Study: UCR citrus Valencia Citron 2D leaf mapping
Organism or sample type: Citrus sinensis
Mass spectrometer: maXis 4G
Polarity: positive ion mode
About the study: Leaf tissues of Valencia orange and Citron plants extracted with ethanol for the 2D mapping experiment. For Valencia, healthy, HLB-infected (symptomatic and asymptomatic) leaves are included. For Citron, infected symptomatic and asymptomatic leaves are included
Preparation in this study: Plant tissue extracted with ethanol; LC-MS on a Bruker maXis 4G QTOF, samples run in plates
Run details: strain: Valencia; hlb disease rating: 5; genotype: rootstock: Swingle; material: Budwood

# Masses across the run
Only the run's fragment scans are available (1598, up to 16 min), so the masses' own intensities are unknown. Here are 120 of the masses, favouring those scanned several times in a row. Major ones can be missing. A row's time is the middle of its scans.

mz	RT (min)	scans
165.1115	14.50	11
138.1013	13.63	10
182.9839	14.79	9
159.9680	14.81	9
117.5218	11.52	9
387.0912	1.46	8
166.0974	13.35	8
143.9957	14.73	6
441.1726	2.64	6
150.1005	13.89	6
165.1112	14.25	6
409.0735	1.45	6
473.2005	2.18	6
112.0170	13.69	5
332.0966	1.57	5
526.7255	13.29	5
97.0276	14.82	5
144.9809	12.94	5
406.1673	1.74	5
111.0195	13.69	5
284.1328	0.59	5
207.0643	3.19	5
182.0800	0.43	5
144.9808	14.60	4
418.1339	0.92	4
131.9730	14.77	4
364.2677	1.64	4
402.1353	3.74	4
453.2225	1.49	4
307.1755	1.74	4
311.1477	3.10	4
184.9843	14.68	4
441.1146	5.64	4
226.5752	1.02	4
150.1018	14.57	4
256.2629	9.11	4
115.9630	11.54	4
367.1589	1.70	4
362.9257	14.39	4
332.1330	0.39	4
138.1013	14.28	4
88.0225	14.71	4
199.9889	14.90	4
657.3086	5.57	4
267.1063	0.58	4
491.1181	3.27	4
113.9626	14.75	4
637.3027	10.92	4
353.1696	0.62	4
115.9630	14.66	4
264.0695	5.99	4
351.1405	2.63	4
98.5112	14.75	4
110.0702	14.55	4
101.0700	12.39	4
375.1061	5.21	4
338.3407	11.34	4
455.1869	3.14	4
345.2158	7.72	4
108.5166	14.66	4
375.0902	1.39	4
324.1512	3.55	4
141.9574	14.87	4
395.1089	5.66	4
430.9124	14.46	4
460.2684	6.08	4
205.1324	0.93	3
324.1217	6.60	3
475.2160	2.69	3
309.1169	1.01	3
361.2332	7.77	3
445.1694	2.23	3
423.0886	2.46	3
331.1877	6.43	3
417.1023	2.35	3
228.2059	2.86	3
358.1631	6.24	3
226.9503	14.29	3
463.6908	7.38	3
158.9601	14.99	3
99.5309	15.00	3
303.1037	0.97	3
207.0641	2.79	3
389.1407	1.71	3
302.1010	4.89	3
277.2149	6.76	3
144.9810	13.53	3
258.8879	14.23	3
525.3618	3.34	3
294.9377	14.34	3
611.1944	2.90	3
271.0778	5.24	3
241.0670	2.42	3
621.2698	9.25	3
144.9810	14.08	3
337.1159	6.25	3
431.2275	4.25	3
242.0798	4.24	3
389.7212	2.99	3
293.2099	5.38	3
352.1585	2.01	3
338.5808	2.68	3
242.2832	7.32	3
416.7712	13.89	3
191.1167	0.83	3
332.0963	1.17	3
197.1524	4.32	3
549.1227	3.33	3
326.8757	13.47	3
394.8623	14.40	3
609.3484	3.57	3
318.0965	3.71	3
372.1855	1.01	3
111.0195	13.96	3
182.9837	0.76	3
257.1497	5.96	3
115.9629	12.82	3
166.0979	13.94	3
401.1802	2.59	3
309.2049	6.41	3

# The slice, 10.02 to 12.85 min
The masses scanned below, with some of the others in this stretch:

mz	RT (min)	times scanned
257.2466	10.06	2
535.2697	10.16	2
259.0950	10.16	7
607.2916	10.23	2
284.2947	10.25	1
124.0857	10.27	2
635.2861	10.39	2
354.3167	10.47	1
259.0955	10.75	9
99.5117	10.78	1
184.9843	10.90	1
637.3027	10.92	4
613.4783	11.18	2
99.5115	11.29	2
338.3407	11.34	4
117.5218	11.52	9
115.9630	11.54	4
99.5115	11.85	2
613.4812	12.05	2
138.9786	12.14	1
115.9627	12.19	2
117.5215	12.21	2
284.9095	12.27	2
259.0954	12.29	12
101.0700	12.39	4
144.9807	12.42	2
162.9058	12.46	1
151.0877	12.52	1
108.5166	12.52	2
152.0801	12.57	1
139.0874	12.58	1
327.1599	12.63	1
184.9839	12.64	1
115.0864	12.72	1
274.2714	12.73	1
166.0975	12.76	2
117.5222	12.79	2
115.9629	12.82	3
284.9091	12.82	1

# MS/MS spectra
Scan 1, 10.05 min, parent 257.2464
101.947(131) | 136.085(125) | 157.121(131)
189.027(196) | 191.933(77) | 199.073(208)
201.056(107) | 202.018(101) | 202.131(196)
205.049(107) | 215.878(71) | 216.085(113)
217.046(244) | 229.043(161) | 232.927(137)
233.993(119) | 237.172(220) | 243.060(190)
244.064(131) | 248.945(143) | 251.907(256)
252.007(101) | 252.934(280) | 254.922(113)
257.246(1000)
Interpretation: Best ion formula, uncertain: C16H33O2+. This scan alone may not settle the call. Much of the strong signal is not assigned to this ion.

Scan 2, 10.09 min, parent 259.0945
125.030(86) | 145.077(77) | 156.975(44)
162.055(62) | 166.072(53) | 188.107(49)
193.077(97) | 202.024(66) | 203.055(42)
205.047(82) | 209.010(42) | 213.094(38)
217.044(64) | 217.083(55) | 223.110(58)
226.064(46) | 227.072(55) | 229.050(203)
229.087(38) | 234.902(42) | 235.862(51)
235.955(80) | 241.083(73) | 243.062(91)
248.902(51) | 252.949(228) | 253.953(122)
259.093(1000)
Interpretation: The ion is C15H15O4+. This scan alone may not settle the call.

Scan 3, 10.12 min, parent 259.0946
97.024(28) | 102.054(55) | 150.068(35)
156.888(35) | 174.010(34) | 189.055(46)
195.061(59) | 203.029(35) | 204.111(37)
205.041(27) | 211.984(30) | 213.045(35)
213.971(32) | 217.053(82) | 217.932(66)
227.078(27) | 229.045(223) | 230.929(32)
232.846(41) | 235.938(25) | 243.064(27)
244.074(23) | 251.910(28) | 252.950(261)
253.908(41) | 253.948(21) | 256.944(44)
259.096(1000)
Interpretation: The ion is C15H15O4+. This scan alone may not settle the call.

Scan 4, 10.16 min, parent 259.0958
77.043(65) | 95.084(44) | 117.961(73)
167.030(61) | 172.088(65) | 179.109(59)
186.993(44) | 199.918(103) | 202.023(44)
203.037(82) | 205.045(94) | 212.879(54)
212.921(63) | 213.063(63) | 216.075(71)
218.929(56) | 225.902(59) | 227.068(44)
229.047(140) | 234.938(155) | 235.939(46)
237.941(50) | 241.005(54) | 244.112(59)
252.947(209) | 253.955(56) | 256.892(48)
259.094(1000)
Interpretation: Best ion formula, uncertain: C15H15O4+. This scan alone may not settle the call.

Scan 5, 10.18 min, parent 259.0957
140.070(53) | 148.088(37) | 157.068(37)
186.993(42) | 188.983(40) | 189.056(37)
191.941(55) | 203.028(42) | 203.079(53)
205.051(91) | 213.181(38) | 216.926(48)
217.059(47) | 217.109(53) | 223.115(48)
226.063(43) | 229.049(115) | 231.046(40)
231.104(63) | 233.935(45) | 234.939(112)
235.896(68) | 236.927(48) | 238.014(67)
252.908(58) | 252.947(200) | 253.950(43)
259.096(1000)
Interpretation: The ion is C15H15O4+. This scan alone may not settle the call.

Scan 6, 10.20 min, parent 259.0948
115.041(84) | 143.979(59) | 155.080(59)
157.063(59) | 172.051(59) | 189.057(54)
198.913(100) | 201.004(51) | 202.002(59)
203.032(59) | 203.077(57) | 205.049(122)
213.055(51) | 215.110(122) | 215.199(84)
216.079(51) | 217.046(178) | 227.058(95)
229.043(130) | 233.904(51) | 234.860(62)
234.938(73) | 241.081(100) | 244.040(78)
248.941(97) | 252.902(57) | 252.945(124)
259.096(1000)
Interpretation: Best ion formula, uncertain: C15H15O4+.

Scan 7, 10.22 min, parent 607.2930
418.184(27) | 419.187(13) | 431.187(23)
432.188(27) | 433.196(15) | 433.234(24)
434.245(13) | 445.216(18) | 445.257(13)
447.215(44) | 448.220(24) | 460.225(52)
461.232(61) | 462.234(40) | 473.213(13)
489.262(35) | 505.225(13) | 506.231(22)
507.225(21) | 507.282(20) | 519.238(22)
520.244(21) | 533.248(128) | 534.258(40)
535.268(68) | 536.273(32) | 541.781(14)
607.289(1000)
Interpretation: C36H39N4O5+; most likely C36H38N4O5 as [M+H]+. No structure assigned. This scan alone may not settle the call.
Annotated peaks: m/z 431.187 C28H23N4O+ (loss of C8H16O4); m/z 432.188 C25H26N3O4+ (loss of C11H13NO); m/z 445.216 C32H29O2+ (loss of C4H10N4O3); m/z 460.225 C32H30NO2+ (loss of C4H9N3O3); m/z 461.232 C30H29N4O+ (loss of C6H10O4); m/z 462.234 C27H32N3O4+ (loss of C9H7NO); m/z 473.213 C27H29N4O4+ (loss of C9H10O); m/z 505.225 C31H29N4O3+ (loss of C5H10O2); m/z 506.231 C33H32NO4+ (loss of C3H7N3O); m/z 507.225 C32H31N2O4+ (loss of C4H8N2O); m/z 519.238 C32H31N4O3+ (loss of C4H8O2); m/z 520.244 C34H34NO4+ (loss of C2H5N3O); m/z 533.248 C33H33N4O3+ (loss of C3H6O2); m/z 534.258 C35H36NO4+ (loss of CH3N3O); m/z 535.268 C33H35N4O3+ (loss of C3H4O2); m/z 607.289 C36H39N4O5+ precursor

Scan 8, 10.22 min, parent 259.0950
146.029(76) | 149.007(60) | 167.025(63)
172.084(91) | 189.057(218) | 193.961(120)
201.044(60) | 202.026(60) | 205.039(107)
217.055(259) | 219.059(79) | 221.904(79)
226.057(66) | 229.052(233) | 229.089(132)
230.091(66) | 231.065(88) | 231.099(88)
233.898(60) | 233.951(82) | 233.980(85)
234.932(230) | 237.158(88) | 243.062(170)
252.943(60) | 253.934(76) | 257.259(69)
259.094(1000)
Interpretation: Best ion formula, uncertain: C15H15O4+. This scan alone may not settle the call.

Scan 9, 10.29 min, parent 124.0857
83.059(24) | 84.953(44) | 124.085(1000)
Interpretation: Best ion formula, uncertain: C6H10N3+. This scan alone may not settle the call.

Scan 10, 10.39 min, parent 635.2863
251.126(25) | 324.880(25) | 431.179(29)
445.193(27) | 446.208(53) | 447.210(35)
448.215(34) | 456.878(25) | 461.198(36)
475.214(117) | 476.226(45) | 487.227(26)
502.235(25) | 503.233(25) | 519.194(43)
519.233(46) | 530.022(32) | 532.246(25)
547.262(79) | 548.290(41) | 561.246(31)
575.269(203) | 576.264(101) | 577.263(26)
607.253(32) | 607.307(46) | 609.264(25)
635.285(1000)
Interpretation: C37H39N4O6+; most likely C37H38N4O6 as [M+H]+. No structure assigned. This scan alone may not settle the call.
Annotated peaks: m/z 445.193 C35H25+; m/z 502.235 C34H32NO3+ (loss of C3H7N3O3); m/z 519.194 C31H27N4O4+ (loss of C6H12O2); m/z 519.233 C32H31N4O3+ (loss of C5H8O3); m/z 532.246 C35H34NO4+ (loss of C2H5N3O2); m/z 547.262 C34H35N4O3+ (loss of C3H4O3); m/z 548.290 C35H38N3O3+ (loss of C2HNO3); m/z 561.246 C34H33N4O4+ (loss of C3H6O2); m/z 577.263 C36H37N2O5+ (loss of CH2N2O); m/z 607.253 C35H35N4O6+ (loss of C2H4); m/z 609.264 C35H37N4O6+ (loss of C2H2); m/z 635.285 C37H39N4O6+ precursor

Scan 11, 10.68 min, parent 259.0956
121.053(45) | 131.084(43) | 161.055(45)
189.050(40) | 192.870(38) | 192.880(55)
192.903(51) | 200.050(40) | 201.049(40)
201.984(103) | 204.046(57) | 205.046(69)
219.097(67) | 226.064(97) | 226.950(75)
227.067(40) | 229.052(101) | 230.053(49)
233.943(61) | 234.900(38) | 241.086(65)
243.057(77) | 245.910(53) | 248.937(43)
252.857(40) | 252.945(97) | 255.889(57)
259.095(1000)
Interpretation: Best ion formula, uncertain: C15H15O4+.

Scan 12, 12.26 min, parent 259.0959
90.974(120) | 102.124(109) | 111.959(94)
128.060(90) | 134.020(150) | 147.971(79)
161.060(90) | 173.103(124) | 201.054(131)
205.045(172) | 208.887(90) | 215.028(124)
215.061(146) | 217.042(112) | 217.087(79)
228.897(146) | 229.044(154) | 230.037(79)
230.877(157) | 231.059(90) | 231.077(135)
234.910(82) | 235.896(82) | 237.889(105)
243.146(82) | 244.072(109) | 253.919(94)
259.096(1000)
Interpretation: Best ion formula, uncertain: C15H15O4+. Much of the strong signal is not assigned to this ion.

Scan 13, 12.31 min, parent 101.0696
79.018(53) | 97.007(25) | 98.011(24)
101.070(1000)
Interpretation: Best ion formula, uncertain: C4H9N2O+. This scan alone may not settle the call.

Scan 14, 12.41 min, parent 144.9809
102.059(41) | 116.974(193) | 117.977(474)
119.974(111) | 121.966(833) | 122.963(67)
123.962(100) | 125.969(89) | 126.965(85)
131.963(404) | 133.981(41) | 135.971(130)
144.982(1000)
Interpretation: Likely inorganic or metal-containing ion.

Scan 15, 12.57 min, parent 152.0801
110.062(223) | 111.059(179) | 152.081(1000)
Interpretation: Best ion formula, uncertain: C7H10N3O+. This scan alone may not settle the call.

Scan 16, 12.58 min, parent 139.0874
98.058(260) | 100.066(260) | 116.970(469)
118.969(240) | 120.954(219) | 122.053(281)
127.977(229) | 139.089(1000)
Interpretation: Best ion formula, uncertain: C7H11N2O+. This scan alone may not settle the call.

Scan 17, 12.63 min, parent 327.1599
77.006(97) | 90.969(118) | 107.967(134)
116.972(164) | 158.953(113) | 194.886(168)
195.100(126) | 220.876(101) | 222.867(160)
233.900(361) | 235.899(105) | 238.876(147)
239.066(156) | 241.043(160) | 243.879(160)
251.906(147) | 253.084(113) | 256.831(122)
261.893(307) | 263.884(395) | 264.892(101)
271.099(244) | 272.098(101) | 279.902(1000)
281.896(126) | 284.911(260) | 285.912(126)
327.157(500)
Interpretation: Best ion formula, uncertain: C20H23O4+. This scan alone may not settle the call. Much of the strong signal is not assigned to this ion.

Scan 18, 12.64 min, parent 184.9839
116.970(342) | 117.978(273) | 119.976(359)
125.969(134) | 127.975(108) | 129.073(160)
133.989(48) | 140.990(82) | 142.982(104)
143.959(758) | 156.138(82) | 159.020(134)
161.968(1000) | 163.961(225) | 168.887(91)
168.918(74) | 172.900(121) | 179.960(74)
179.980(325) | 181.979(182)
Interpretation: Likely inorganic or metal-containing ion.

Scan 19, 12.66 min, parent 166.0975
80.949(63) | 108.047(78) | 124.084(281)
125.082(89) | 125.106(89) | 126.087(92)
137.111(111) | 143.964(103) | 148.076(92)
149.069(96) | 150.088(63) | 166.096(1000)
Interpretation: Best ion formula, uncertain: C8H12N3O+. This scan alone may not settle the call.

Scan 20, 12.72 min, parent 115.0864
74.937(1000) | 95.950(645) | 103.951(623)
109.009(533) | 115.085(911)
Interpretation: Best ion formula, uncertain: C5H11N2O+.

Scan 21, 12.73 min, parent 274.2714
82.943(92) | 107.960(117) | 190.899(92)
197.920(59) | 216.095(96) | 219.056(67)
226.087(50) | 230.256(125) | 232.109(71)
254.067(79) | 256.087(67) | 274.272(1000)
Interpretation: Best ion formula, uncertain: C16H36NO2+. This scan alone may not settle the call.

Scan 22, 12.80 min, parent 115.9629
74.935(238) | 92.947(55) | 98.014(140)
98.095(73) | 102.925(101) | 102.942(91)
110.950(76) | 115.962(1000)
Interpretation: Likely inorganic or metal-containing ion. This scan alone may not settle the call.

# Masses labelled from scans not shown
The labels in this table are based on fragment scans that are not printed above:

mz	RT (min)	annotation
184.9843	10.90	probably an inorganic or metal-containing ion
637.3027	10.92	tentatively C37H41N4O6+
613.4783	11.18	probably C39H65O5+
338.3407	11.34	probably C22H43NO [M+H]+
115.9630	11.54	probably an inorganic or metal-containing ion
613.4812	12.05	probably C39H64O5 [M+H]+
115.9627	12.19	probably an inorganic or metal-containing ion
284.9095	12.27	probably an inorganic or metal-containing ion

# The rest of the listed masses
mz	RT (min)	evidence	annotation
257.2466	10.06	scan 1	tentatively C16H33O2+ (the spectrum may be mixed)
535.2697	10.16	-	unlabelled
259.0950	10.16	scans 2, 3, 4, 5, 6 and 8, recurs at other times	probably C15H15O4+ (perhaps background, or a peak's tail)
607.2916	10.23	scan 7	probably C36H38N4O5 [M+H]+
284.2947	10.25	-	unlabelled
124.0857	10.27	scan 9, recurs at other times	tentatively C6H10N3+ (perhaps background, or a peak's tail)
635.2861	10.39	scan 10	probably C37H38N4O6 [M+H]+
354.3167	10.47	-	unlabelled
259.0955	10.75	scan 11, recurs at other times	tentatively C15H15O4+ (perhaps background, or a peak's tail)
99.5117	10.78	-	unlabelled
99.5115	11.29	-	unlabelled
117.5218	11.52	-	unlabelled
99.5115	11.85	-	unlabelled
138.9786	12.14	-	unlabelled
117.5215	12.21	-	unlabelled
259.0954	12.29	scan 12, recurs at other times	tentatively C15H15O4+ (the spectrum may be mixed) (perhaps background, or a peak's tail)
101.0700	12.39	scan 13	tentatively C4H9N2O+
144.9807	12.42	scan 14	probably an inorganic or metal-containing ion
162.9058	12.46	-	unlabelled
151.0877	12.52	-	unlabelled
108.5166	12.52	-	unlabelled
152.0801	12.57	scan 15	tentatively C7H10N3O+
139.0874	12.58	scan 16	tentatively C7H11N2O+
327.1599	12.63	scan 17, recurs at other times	tentatively C20H23O4+ (the spectrum may be mixed) (perhaps background, or a peak's tail)
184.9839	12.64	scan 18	probably an inorganic or metal-containing ion
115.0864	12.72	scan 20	tentatively C5H11N2O+
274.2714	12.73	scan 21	tentatively C16H36NO2+
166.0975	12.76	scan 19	tentatively C8H12N3O+
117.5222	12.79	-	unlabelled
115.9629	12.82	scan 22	probably an inorganic or metal-containing ion
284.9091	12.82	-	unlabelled